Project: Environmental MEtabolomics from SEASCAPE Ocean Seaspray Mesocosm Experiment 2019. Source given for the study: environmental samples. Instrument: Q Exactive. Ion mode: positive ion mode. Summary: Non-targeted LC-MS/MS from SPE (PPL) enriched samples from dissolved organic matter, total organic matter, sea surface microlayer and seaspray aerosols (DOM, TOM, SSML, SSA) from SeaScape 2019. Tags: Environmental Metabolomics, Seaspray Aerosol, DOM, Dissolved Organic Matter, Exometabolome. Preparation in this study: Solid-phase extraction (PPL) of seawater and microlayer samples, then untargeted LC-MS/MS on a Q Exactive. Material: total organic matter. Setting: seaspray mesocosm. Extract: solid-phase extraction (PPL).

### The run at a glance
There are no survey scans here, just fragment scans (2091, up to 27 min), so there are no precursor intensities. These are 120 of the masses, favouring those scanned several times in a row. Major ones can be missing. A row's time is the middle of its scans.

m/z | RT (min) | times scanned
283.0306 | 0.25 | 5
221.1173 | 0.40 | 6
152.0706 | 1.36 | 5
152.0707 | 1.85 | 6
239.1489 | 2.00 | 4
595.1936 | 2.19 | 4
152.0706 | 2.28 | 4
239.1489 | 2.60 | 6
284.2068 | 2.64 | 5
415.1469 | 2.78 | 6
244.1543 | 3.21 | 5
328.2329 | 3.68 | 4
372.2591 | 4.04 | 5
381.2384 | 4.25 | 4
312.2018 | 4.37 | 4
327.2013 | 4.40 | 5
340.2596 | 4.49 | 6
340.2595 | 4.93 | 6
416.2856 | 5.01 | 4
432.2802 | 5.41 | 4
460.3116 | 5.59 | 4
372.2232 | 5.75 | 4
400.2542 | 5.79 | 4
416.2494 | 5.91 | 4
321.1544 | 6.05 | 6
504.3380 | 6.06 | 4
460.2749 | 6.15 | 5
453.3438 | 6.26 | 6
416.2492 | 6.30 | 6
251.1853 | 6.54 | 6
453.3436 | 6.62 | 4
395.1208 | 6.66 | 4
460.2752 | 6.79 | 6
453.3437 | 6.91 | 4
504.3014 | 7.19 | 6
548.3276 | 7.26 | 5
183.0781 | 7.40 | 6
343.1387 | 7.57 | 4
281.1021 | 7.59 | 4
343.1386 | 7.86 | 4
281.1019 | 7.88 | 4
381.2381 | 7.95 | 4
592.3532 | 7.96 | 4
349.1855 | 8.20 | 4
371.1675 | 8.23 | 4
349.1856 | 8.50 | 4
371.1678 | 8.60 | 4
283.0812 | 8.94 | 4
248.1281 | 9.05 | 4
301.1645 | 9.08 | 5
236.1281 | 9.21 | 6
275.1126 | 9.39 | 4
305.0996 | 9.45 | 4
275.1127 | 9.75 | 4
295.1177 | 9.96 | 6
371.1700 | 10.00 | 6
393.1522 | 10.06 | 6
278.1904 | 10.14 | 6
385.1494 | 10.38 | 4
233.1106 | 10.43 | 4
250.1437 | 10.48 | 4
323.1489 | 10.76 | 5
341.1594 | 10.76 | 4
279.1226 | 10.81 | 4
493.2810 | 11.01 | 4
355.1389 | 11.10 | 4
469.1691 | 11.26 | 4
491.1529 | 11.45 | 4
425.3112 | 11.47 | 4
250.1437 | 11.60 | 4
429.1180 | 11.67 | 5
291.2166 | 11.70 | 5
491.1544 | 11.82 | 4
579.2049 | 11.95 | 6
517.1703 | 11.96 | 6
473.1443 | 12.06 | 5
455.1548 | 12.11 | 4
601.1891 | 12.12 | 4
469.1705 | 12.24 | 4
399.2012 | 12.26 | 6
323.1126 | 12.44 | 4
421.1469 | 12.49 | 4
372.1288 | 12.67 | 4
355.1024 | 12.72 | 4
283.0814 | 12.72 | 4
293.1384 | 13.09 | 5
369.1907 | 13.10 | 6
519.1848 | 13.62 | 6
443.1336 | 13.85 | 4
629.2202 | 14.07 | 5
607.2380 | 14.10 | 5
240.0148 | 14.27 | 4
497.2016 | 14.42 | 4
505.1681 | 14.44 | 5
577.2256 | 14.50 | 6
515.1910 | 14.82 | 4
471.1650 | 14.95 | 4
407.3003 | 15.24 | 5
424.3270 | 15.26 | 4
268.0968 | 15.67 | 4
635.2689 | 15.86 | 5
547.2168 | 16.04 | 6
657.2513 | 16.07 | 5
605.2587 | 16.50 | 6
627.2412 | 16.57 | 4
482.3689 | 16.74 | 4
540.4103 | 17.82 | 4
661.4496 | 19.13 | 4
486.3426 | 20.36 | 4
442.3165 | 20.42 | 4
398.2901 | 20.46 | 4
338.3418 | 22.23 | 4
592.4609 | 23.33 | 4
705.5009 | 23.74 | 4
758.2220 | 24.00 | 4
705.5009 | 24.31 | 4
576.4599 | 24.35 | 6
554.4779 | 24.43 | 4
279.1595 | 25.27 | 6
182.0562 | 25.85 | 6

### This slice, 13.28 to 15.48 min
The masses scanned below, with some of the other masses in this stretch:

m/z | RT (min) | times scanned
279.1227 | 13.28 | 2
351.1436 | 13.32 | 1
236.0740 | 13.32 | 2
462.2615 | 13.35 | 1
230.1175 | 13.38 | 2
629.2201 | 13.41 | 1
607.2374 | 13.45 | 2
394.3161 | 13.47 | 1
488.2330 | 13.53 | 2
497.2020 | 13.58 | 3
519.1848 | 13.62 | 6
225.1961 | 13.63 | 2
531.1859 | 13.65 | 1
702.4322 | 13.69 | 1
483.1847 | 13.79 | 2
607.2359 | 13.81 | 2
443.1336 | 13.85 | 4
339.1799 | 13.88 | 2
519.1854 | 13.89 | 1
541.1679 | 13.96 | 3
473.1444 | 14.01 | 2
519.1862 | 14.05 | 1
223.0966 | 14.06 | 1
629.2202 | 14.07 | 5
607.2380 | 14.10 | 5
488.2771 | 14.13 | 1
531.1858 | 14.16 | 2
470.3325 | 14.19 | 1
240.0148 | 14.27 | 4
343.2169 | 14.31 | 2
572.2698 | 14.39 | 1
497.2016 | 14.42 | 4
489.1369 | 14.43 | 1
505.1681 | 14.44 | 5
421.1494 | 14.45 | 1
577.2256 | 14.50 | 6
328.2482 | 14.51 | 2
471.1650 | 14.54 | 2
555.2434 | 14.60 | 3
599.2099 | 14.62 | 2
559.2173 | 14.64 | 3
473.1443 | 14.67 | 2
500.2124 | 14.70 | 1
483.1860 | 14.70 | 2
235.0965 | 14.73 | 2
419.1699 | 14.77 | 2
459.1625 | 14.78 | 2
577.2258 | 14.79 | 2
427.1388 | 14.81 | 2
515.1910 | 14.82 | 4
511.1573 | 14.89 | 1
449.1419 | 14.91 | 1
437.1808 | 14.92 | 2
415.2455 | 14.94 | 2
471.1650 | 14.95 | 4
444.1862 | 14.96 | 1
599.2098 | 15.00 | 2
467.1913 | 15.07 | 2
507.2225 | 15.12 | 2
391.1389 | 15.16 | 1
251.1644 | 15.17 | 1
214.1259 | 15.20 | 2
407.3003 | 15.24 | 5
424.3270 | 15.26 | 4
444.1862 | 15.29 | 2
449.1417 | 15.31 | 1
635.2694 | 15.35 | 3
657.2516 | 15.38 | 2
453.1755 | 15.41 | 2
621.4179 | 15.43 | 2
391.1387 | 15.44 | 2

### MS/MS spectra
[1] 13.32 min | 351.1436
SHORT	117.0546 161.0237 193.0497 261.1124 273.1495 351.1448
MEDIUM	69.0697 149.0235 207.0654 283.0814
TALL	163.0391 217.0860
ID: Ion C18H23O7+, likely [M+H]+ of C18H22O7; structure open.
Peak assignments: 69.0697 = C5H9+; 117.0546 = C5H9O3+; 149.0235 = C8H5O3+; 163.0391 = C9H7O3+; 193.0497 = C10H9O4+; 207.0654 = C11H11O4+; 217.0860 = C13H13O3+; 261.1124 = C15H17O4+ (loss of C3H6O3); 283.0814 = C13H15O7+ (loss of C5H8); 351.1448 = C18H23O7+ precursor

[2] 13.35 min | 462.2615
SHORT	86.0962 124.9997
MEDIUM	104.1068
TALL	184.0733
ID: lysophosphatidylcholine; LPC 14:3; C22H40NO7P; [M+H]+. Double-bond position and branching are not determined.
Peak assignments: 86.0962 = C5H12N+; 104.1068 = C5H14NO+; 124.9997 = C2H6O4P+; 184.0733 = C5H15NO4P+

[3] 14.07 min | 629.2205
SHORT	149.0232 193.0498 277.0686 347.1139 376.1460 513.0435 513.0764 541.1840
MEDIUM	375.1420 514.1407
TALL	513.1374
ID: Ion C30H38NaO13+, likely [M+Na]+ of C30H38O13; structure open.
Peak assignments: 277.0686 = C12H14NaO6+; 375.1420 = C18H24NaO7+; 513.1374 = C24H26NaO11+

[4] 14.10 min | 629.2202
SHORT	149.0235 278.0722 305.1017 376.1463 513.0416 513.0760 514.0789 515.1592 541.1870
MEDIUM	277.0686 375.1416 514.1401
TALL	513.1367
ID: Ion C30H38NaO13+, likely [M+Na]+ of C30H38O13; structure open.
Peak assignments: 277.0686 = C12H14NaO6+; 375.1416 = C18H24NaO7+; 513.1367 = C24H26NaO11+

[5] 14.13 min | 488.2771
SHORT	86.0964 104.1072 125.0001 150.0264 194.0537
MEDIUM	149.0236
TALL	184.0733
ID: LPC 16:4, C24H42NO7P, [M+H]+; lysophosphatidylcholine by its class-specific fragments.
Peak assignments: 86.0964 = C5H12N+; 104.1072 = C5H14NO+; 125.0001 = C2H6O4P+; 149.0236 = C8H5O3+; 184.0733 = C5H15NO4P+

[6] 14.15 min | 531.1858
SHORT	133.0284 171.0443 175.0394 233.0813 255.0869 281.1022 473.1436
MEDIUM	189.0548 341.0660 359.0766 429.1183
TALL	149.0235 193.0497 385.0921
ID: Ion formula probably C27H31O11+.
Peak assignments: 133.0284 = C8H5O2+; 149.0235 = C8H5O3+; 171.0443 = C11H7O2+; 175.0394 = C10H7O3+; 189.0548 = C11H9O3+; 193.0497 = C10H9O4+; 233.0813 = C13H13O4+; 255.0869 = C12H15O6+; 281.1022 = C14H17O6+; 341.0660 = C18H13O7+; 359.0766 = C18H15O8+; 385.0921 = C20H17O8+; 429.1183 = C22H21O9+; 473.1436 = C24H25O10+ (loss of C3H6O)

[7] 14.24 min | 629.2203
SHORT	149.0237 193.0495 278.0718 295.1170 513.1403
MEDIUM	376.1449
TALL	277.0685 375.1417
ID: Ion C30H38NaO13+, likely [M+Na]+ of C30H38O13; structure open.
Peak assignments: 149.0237 = C8H5O3+; 277.0685 = C12H14NaO6+; 375.1417 = C18H24NaO7+

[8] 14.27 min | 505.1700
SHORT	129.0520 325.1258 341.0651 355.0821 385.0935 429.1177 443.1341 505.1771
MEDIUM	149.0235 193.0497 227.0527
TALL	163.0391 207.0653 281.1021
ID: Ion C25H29O11+, likely [M+H]+ of C25H28O11; structure open.
Candidates for C25H28O11 [M+H]+, with the chance of each: Cochphthester B, COC(=O)c1ccccc1C(=O)OCCOCCOC(=O)c1ccccc1C(=O)OCCOCCO 0.21; other 0.79
Peak assignments: 149.0235 = C8H5O3+; 163.0391 = C9H7O3+; 193.0497 = C10H9O4+; 207.0653 = C11H11O4+; 281.1021 = C14H17O6+; 341.0651 = C18H13O7+; 355.0821 = C19H15O7+; 429.1177 = C22H21O9+ (loss of C3H8O2); 443.1341 = C23H23O9+ (loss of C2H6O2)

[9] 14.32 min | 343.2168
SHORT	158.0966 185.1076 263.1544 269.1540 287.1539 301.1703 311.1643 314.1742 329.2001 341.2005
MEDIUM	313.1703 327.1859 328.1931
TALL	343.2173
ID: Ion formula C24H27N2+; adduct and structure open.
Peak assignments: 158.0966 = C11H12N+; 263.1544 = C18H19N2+ (loss of C6H8); 287.1539 = C20H19N2+ (loss of C4H8); 313.1703 = C22H21N2+ (loss of C2H6); 327.1859 = C23H23N2+ (loss of CH4); 328.1931 = C23H24N2+•; 343.2173 = C24H27N2+ precursor

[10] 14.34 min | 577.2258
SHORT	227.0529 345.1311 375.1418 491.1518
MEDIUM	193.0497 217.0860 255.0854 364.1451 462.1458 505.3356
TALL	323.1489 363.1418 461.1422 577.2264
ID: Ion C27H38NaO12+, likely [M+Na]+ of C27H38O12; structure open.
Peak assignments: 193.0497 = C10H9O4+; 217.0860 = C13H13O3+; 227.0529 = C8H12NaO6+; 255.0854 = C12H15O6+; 323.1489 = C17H23O6+; 345.1311 = C17H22NaO6+; 363.1418 = C17H24NaO7+; 375.1418 = C18H24NaO7+; 461.1422 = C21H26NaO10+; 491.1518 = C22H28NaO11+ (loss of C5H10O); 577.2264 = C27H38NaO12+ precursor

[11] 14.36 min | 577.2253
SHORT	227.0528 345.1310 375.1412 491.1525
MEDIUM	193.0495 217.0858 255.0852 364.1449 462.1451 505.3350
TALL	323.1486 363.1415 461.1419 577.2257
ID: Ion C27H38NaO12+, likely [M+Na]+ of C27H38O12; structure open.
Peak assignments: 193.0495 = C10H9O4+; 217.0858 = C13H13O3+; 227.0528 = C8H12NaO6+; 323.1486 = C17H23O6+; 345.1310 = C17H22NaO6+; 363.1415 = C17H24NaO7+; 375.1412 = C18H24NaO7+; 461.1419 = C21H26NaO10+; 491.1525 = C22H28NaO11+ (loss of C5H10O); 577.2257 = C27H38NaO12+ precursor

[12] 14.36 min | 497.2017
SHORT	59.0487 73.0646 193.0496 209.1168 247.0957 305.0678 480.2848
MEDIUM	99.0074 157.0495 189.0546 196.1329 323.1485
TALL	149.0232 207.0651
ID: Ion formula C24H33O11+; adduct and structure open.
Peak assignments: 59.0487 = C3H7O+; 73.0646 = C4H9O+; 99.0074 = C4H3O3+; 149.0232 = C8H5O3+; 157.0495 = C7H9O4+; 189.0546 = C11H9O3+; 193.0496 = C10H9O4+; 207.0651 = C11H11O4+; 209.1168 = C12H17O3+; 247.0957 = C14H15O4+; 323.1485 = C17H23O6+

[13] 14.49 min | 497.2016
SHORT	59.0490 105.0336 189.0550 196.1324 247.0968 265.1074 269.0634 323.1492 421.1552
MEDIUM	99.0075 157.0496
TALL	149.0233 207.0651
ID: Ion formula C24H33O11+; adduct and structure open.
Peak assignments: 59.0490 = C3H7O+; 99.0075 = C4H3O3+; 149.0233 = C8H5O3+; 157.0496 = C7H9O4+; 189.0550 = C11H9O3+; 207.0651 = C11H11O4+; 323.1492 = C17H23O6+

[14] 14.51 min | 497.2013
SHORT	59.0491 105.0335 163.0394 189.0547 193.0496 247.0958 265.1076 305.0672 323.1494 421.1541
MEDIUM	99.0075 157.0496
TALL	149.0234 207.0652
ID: Ion formula C24H33O11+; adduct and structure open.
Peak assignments: 59.0491 = C3H7O+; 99.0075 = C4H3O3+; 105.0335 = C7H5O+; 149.0234 = C8H5O3+; 157.0496 = C7H9O4+; 189.0547 = C11H9O3+; 207.0652 = C11H11O4+; 323.1494 = C17H23O6+

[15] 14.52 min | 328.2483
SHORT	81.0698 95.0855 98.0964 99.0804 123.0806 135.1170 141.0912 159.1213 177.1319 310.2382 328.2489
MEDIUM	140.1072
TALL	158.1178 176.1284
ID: Level 2: C18H33NO4 | [M+H]+ | CC(C)CC1NC(=O)CCCCCCCC(C)OC(=O)CC1O.
Peak assignments: 123.0806 = C8H11O+; 135.1170 = C10H15+; 140.1072 = C8H14NO+; 158.1178 = C8H16NO2+; 176.1284 = C8H18NO3+; 310.2382 = C18H32NO3+ (loss of H2O); 328.2489 = C18H34NO4+ precursor

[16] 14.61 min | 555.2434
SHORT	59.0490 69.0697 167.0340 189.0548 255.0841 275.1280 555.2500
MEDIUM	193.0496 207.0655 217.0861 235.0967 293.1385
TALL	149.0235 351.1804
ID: Ion C27H39O12+, likely [M+H]+ of C27H38O12; structure open. This ion alone may not settle the call.
Peak assignments: 59.0490 = C3H7O+; 69.0697 = C5H9+; 149.0235 = C8H5O3+; 167.0340 = C8H7O4+; 189.0548 = C11H9O3+; 193.0496 = C10H9O4+; 207.0655 = C11H11O4+; 217.0861 = C13H13O3+; 235.0967 = C13H15O4+; 275.1280 = C16H19O4+; 293.1385 = C16H21O5+; 351.1804 = C19H27O6+; 555.2500 = C27H39O12+ precursor

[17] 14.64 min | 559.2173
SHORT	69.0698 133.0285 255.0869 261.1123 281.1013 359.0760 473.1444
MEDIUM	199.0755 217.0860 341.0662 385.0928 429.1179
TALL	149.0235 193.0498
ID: Precursor ion composition C29H35O11+; no structure assigned.
Peak assignments: 69.0698 = C5H9+; 133.0285 = C8H5O2+; 149.0235 = C8H5O3+; 193.0498 = C10H9O4+; 199.0755 = C13H11O2+; 217.0860 = C13H13O3+; 255.0869 = C12H15O6+; 261.1123 = C15H17O4+; 281.1013 = C14H17O6+; 341.0662 = C18H13O7+; 359.0760 = C18H15O8+; 385.0928 = C20H17O8+; 429.1179 = C22H21O9+; 473.1444 = C24H25O10+ (loss of C5H10O)

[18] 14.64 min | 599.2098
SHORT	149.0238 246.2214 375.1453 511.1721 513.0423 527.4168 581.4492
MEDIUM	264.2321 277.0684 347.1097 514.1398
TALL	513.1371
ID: Ion C29H36NaO12+, likely [M+Na]+ of C29H36O12; structure open.
Peak assignments: 149.0238 = C8H5O3+; 277.0684 = C12H14NaO6+; 347.1097 = C16H20NaO7+; 513.1371 = C24H26NaO11+ (loss of C5H10O)

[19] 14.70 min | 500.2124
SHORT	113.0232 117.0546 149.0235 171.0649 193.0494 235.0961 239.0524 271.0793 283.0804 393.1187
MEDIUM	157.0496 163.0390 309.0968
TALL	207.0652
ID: Ion C23H34NO11+, likely [M+NH4]+ of C23H30O11; structure open.
Peak assignments: 113.0232 = C5H5O3+; 117.0546 = C5H9O3+; 149.0235 = C8H5O3+; 157.0496 = C7H9O4+; 163.0390 = C9H7O3+; 171.0649 = C8H11O4+; 193.0494 = C10H9O4+; 207.0652 = C11H11O4+; 235.0961 = C13H15O4+; 283.0804 = C13H15O7+; 309.0968 = C15H17O7+

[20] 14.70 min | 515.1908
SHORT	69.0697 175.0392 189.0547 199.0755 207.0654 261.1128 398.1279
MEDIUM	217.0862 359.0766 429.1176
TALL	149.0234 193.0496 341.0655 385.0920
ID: Ion formula probably C27H31O10+.
Peak assignments: 69.0697 = C5H9+; 149.0234 = C8H5O3+; 175.0392 = C10H7O3+; 189.0547 = C11H9O3+; 193.0496 = C10H9O4+; 199.0755 = C13H11O2+; 207.0654 = C11H11O4+; 217.0862 = C13H13O3+; 261.1128 = C15H17O4+; 341.0655 = C18H13O7+; 359.0766 = C18H15O8+; 385.0920 = C20H17O8+; 429.1176 = C22H21O9+ (loss of C5H10O)

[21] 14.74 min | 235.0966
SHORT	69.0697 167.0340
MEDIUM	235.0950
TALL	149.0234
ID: Ion formula C13H15O4+; adduct and structure open.
Peak assignments: 69.0697 = C5H9+; 149.0234 = C8H5O3+ (loss of C5H10O); 167.0340 = C8H7O4+ (loss of C5H8); 235.0950 = C13H15O4+ precursor

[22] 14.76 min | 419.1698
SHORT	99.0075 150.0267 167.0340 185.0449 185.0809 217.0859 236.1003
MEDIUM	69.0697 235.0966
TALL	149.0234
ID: Ion formula probably C22H27O8+.
Peak assignments: 69.0697 = C5H9+; 149.0234 = C8H5O3+; 167.0340 = C8H7O4+; 235.0966 = C13H15O4+

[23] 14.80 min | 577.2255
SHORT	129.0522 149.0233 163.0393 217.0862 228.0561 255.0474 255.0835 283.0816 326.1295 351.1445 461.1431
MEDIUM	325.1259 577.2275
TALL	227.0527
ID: Ion C27H38NaO12+, likely [M+Na]+ of C27H38O12; structure open.
Peak assignments: 129.0522 = C4H10NaO3+; 217.0862 = C13H13O3+; 227.0527 = C8H12NaO6+; 255.0474 = C9H12NaO7+; 283.0816 = C13H15O7+; 325.1259 = C14H22NaO7+; 351.1445 = C18H23O7+; 461.1431 = C21H26NaO10+; 577.2275 = C27H38NaO12+ precursor

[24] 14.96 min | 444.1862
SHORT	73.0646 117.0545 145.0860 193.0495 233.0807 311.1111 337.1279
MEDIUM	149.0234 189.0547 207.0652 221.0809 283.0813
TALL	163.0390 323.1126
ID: Ion C20H30NO10+, likely [M+NH4]+ of C20H26O10; structure open. Likely class: Benzene and substituted derivatives.
Peak assignments: 73.0646 = C4H9O+; 117.0545 = C5H9O3+; 145.0860 = C7H13O3+; 149.0234 = C8H5O3+; 163.0390 = C9H7O3+; 189.0547 = C11H9O3+; 193.0495 = C10H9O4+; 207.0652 = C11H11O4+; 221.0809 = C12H13O4+; 283.0813 = C13H15O7+; 323.1126 = C16H19O7+

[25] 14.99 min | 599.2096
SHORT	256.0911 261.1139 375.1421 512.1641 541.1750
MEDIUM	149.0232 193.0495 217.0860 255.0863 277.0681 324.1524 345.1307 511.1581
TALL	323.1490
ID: Ion C29H36NaO12+, likely [M+Na]+ of C29H36O12; structure open.
Candidates for C29H36O12 [M+Na]+, with the chance of each: CC(C)(COC(=O)c1ccc(C(=O)OCCOCCO)cc1)COC(=O)c1ccc(C(=O)OCCOCCO)cc1 (in silico) 0.16; other 0.84
Peak assignments: 149.0232 = C8H5O3+; 193.0495 = C10H9O4+; 217.0860 = C13H13O3+; 255.0863 = C12H15O6+; 277.0681 = C12H14NaO6+; 323.1490 = C17H23O6+; 345.1307 = C17H22NaO6+; 375.1421 = C18H24NaO7+; 511.1581 = C25H28NaO10+ (loss of C4H8O2)

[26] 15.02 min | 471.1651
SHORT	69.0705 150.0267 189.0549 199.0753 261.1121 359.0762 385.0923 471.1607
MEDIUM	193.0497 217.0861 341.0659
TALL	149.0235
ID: Level 4: C25H26O9 | [M+H]+.
Peak assignments: 69.0705 = C5H9+; 149.0235 = C8H5O3+; 189.0549 = C11H9O3+; 193.0497 = C10H9O4+; 199.0753 = C13H11O2+; 217.0861 = C13H13O3+; 261.1121 = C15H17O4+; 341.0659 = C18H13O7+; 359.0762 = C18H15O8+; 385.0923 = C20H17O8+ (loss of C5H10O); 471.1607 = C25H27O9+ precursor

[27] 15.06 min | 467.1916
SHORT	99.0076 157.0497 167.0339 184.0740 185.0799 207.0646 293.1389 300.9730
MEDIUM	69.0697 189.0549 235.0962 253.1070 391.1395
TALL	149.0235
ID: Ion formula C23H31O10+; adduct and structure open.
Peak assignments: 69.0697 = C5H9+; 99.0076 = C4H3O3+; 149.0235 = C8H5O3+; 157.0497 = C7H9O4+; 167.0339 = C8H7O4+; 185.0799 = C9H13O4+; 189.0549 = C11H9O3+; 207.0646 = C11H11O4+; 235.0962 = C13H15O4+; 253.1070 = C13H17O5+; 293.1389 = C16H21O5+; 391.1395 = C20H23O8+ (loss of C3H8O2)

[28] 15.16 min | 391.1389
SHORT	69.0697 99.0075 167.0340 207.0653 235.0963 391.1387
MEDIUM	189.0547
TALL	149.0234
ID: Ion C20H23O8+, likely [M+H]+ of C20H22O8; structure open.
Peak assignments: 69.0697 = C5H9+; 149.0234 = C8H5O3+; 167.0340 = C8H7O4+; 189.0547 = C11H9O3+; 235.0963 = C13H15O4+; 391.1387 = C20H23O8+ precursor

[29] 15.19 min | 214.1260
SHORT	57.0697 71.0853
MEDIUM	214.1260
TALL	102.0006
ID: Octhilinone, CCCCCCCCn1sccc1=O; C11H19NOS, [M+H]+. No standard was run.
Candidates for C11H19NOS [M+H]+, with the chance of each: Octhilinone, CCCCCCCCn1sccc1=O 0.97; other 0.03
Peak assignments: 57.0697 = C4H9+ (*CCCC); 71.0853 = C5H11+ (*CCCCC); 102.0006 = C3H4NOS+; 214.1260 = C11H20NOS+ precursor

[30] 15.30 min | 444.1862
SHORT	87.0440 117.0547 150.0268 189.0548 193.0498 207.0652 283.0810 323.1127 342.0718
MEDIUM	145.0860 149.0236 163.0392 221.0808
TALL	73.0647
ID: Ion C20H30NO10+, likely [M+NH4]+ of C20H26O10; structure open.
Peak assignments: 73.0647 = C4H9O+; 87.0440 = C4H7O2+; 117.0547 = C5H9O3+; 145.0860 = C7H13O3+; 149.0236 = C8H5O3+; 163.0392 = C9H7O3+; 189.0548 = C11H9O3+; 193.0498 = C10H9O4+; 207.0652 = C11H11O4+; 221.0808 = C12H13O4+; 283.0810 = C13H15O7+; 323.1127 = C16H19O7+

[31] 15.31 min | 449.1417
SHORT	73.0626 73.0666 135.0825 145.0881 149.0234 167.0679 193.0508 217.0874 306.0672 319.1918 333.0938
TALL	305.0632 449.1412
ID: Elutes with scan 30, and together they fit one molecule, C20H26O10, as [M+NH4]+ there and [M+Na]+ here. That would make the ion C20H26NaO10+.
Peak assignments: 149.0234 = C8H5O3+; 167.0679 = C7H12NaO3+; 305.0632 = C13H14NaO7+; 333.0938 = C15H18NaO7+; 449.1412 = C20H26NaO10+ precursor

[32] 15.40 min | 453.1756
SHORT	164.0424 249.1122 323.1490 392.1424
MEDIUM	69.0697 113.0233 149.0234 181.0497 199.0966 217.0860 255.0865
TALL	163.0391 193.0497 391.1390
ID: Ion C22H29O10+, likely [M+H]+ of C22H28O10; structure open.
Peak assignments: 69.0697 = C5H9+; 113.0233 = C5H5O3+; 149.0234 = C8H5O3+; 163.0391 = C9H7O3+; 181.0497 = C9H9O4+; 193.0497 = C10H9O4+; 199.0966 = C10H15O4+; 217.0860 = C13H13O3+; 249.1122 = C14H17O4+; 255.0865 = C12H15O6+; 323.1490 = C17H23O6+; 391.1390 = C20H23O8+ (loss of C2H6O2)

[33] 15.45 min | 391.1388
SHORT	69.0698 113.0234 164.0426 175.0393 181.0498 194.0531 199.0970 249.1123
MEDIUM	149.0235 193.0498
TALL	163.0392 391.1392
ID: Ion formula C20H23O8+; adduct and structure open.
Peak assignments: 69.0698 = C5H9+; 113.0234 = C5H5O3+; 149.0235 = C8H5O3+; 163.0392 = C9H7O3+; 175.0393 = C10H7O3+; 181.0498 = C9H9O4+; 193.0498 = C10H9O4+; 249.1123 = C14H17O4+; 391.1392 = C20H23O8+ precursor

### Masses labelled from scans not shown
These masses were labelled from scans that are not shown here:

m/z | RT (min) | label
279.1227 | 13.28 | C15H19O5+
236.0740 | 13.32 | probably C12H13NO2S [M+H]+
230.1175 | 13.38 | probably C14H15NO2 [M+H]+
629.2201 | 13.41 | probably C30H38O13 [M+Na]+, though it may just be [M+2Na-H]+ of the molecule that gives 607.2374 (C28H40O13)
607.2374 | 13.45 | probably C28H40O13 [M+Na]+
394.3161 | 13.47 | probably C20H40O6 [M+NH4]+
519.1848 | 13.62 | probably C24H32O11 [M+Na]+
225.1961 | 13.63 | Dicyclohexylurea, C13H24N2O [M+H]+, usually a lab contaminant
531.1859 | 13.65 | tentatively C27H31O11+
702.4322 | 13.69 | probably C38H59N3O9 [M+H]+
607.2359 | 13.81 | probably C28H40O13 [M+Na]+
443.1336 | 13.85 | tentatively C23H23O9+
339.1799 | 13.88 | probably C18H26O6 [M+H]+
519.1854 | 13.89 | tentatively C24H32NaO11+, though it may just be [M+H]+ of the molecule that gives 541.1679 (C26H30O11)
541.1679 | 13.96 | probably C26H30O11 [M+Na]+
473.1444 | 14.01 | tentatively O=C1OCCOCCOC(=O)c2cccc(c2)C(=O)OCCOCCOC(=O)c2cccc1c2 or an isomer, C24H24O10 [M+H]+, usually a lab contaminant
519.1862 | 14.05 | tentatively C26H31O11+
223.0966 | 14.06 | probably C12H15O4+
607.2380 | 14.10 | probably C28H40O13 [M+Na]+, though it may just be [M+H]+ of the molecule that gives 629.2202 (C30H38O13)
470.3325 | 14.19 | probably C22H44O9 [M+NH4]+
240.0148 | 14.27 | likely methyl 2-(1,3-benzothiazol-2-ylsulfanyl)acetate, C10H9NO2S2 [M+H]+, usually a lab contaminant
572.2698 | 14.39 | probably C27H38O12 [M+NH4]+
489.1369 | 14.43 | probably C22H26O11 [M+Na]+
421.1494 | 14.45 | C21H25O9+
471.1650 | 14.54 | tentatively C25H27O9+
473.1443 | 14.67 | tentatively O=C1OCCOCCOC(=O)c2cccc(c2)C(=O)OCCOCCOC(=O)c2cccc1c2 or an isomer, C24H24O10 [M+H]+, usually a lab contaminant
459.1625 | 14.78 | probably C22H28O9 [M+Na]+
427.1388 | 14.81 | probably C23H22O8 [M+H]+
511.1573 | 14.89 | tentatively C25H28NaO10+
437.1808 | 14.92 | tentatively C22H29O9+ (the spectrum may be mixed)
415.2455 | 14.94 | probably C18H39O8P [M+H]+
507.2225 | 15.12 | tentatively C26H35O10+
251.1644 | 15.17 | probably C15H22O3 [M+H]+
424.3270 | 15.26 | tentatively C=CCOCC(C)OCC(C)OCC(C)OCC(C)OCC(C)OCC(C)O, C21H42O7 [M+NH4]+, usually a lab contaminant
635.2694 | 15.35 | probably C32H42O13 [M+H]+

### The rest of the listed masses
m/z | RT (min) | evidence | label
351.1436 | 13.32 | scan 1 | probably C18H22O7 [M+H]+
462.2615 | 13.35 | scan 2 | LPC 14:3, C22H40NO7P [M+H]+
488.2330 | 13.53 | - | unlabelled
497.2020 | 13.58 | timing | probably [M+H]+ of the molecule that gives 519.1848 (C24H32O11)
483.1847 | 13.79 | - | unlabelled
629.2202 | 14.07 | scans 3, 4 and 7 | probably C30H38O13 [M+Na]+
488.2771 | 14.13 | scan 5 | LPC 16:4, C24H42NO7P [M+H]+
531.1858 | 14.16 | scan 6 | tentatively C27H31O11+
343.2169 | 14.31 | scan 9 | C24H27N2+
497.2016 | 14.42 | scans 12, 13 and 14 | C24H33O11+
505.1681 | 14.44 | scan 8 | probably C25H28O11 [M+H]+
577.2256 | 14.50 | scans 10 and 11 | probably C27H38O12 [M+Na]+
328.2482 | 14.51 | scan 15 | putatively CC(C)CC1NC(=O)CCCCCCCC(C)OC(=O)CC1O, C18H33NO4 [M+H]+
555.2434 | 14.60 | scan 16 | probably C27H38O12 [M+H]+
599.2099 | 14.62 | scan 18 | probably C29H36O12 [M+Na]+
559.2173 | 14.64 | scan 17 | C29H35O11+
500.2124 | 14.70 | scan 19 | probably C23H30O11 [M+NH4]+
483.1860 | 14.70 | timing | probably [M+H]+ of the molecule that gives 500.2124 (C23H30O11)
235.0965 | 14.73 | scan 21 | C13H15O4+
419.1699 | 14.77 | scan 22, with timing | probably [M+H-H2O]+ of the molecule that gives 459.1625 (C22H28O9)
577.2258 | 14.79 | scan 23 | probably C27H38O12 [M+Na]+
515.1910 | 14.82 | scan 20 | tentatively C27H31O10+
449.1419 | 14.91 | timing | probably [M+Na]+ of the molecule that gives 444.1862 (C20H26O10)
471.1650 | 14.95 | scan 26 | probably C25H26O9 [M+H]+
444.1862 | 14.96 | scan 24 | probably C20H26O10 [M+NH4]+
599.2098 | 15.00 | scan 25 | probably C29H36O12 [M+Na]+
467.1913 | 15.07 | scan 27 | C23H31O10+
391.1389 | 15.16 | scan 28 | probably C20H22O8 [M+H]+
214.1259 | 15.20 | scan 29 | Octhilinone, C11H19NOS [M+H]+, usually a lab contaminant
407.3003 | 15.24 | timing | probably [M+H]+ of the molecule that gives 424.3270 (tentatively C=CCOCC(C)OCC(C)OCC(C)OCC(C)OCC(C)OCC(C)O), usually a lab contaminant
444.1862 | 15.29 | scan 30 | probably C20H26O10 [M+NH4]+
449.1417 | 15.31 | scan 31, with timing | probably [M+Na]+ of the molecule that gives 444.1862 (C20H26O10)
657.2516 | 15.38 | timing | probably [M+Na]+ of the molecule that gives 635.2694 (C32H42O13)
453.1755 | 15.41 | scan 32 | probably C22H28O10 [M+H]+
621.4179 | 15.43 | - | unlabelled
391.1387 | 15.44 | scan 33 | C20H23O8+

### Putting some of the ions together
- At 13.62 min, 2 masses probably come from one molecule, C24H32O11: 519.1848 [M+Na]+ and 497.2020 [M+H]+.
- At 14.70 min, 2 masses probably come from one molecule, C23H30O11: 500.2124 [M+NH4]+ and 483.1860 [M+H]+.
- At 14.78 min, 2 masses probably come from one molecule, C22H28O9: 459.1625 [M+Na]+ and 419.1699 [M+H-H2O]+.
- At 14.96 min, 2 masses probably come from one molecule, C20H26O10: 444.1862 [M+NH4]+ and 449.1419 [M+Na]+.
- At 15.26 min, 2 masses probably come from one molecule, tentatively C=CCOCC(C)OCC(C)OCC(C)OCC(C)OCC(C)OCC(C)O (C21H42O7), usually a lab contaminant: 424.3270 [M+NH4]+ and 407.3003 [M+H]+.
- At 15.29 min, 2 masses probably come from one molecule, C20H26O10: 444.1862 [M+NH4]+ and 449.1417 [M+Na]+.
- At 15.35 min, 2 masses probably come from one molecule, C32H42O13: 635.2694 [M+H]+ and 657.2516 [M+Na]+.